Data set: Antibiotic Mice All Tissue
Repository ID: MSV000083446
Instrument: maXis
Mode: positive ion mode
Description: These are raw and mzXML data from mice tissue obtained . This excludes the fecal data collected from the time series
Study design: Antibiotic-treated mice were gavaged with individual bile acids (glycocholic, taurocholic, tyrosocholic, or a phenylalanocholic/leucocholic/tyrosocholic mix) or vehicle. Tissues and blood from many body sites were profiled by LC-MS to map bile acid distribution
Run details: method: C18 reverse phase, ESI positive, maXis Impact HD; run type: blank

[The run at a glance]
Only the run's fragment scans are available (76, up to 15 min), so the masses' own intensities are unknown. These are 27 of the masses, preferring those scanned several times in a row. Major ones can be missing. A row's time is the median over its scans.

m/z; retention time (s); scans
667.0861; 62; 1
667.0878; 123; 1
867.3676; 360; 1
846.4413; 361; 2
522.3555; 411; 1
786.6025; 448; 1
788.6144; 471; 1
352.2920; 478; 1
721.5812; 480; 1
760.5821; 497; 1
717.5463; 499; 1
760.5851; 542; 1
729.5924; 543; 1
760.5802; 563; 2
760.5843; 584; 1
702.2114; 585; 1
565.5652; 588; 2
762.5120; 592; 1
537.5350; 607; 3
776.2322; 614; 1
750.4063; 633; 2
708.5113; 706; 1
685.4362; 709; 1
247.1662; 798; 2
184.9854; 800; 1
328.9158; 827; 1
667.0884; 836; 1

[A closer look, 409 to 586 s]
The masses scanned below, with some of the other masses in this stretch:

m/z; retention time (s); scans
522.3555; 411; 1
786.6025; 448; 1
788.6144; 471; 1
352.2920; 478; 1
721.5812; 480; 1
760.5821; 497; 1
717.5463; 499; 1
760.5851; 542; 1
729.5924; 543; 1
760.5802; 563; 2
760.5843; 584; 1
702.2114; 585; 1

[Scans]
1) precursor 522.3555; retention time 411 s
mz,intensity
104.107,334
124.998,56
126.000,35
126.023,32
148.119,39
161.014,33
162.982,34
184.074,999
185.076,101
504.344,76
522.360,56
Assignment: Fragments are those of a lysophosphatidylcholine. Mass fits LPC 18:1, C26H52NO7P, as [M+H]+.
Annotated peaks:
  522.360 = C26H53NO7P+ (precursor)
  504.344 = C26H51NO6P+ loss of H2O
  104.107 = C5H14NO+

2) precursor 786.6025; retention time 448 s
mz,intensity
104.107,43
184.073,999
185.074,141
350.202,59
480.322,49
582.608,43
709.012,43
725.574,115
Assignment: Lipid: PC 36:2 (C44H84NO8P, [M+H]+).
Annotated peaks:
  184.073 = C5H15NO4P+
  104.107 = C5H14NO+

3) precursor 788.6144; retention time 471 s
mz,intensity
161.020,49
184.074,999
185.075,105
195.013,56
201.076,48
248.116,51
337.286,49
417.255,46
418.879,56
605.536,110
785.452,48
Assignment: Level 3: PC 36:1 | C44H86NO8P | [M+H]+. Sum composition; the individual chains are not resolved.
Annotated peaks:
  201.076 = C9H13O5+
  161.020 = C2H10O6P+

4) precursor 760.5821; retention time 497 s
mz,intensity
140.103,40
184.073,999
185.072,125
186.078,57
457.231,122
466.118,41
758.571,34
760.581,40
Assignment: [M+H]+ of PC 34:1, C42H82NO8P (rule-based lipid annotation).
Annotated peaks:
  760.581 = C42H83NO8P+ (precursor)
  184.073 = C5H15NO4P+

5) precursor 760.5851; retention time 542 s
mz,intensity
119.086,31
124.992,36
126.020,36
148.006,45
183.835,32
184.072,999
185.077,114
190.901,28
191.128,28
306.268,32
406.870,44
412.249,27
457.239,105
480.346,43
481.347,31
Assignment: phosphatidylcholine; PC 34:1; C42H82NO8P; [M+H]+.
Annotated peaks:
  480.346 = C24H51NO6P+
  184.072 = C5H15NO4P+

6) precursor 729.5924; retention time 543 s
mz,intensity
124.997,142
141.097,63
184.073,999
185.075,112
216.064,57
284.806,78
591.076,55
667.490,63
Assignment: Lipid: SM 36:2;O2 (C41H81N2O6P, [M+H]+). Only the total of carbons and double bonds is known.
Annotated peaks:
  184.073 = C5H15NO4P+
  124.997 = C4HN2O3+

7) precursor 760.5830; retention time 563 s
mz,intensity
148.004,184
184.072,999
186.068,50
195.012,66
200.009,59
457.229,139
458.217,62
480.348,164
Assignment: Level 3: PC 34:1 | C42H82NO8P | [M+H]+.
Annotated peaks:
  200.009 = C7H7NO4P+
  184.072 = C5H15NO4P+

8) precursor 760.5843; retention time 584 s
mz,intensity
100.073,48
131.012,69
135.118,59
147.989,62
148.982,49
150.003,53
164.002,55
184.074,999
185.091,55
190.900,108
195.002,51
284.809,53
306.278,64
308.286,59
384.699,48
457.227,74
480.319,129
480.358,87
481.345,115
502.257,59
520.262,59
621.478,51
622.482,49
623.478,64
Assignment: phosphatidylcholine; PC 34:1; C42H82NO8P; [M+H]+. Only the total of carbons and double bonds is known.
Annotated peaks:
  622.482 = C33H69NO7P+
  306.278 = C20H36NO+

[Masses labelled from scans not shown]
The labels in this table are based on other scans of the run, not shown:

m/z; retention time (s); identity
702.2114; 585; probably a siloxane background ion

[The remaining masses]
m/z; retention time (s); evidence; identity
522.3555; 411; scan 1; LPC 18:1, C26H52NO7P [M+H]+
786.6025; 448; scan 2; PC 36:2, C44H84NO8P [M+H]+
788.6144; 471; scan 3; PC 36:1, C44H86NO8P [M+H]+
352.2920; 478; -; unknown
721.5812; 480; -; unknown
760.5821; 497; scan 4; PC 34:1, C42H82NO8P [M+H]+
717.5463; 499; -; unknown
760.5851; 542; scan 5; PC 34:1, C42H82NO8P [M+H]+
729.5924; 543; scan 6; SM 36:2;O2, C41H81N2O6P [M+H]+
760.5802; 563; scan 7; PC 34:1, C42H82NO8P [M+H]+
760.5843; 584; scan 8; PC 34:1, C42H82NO8P [M+H]+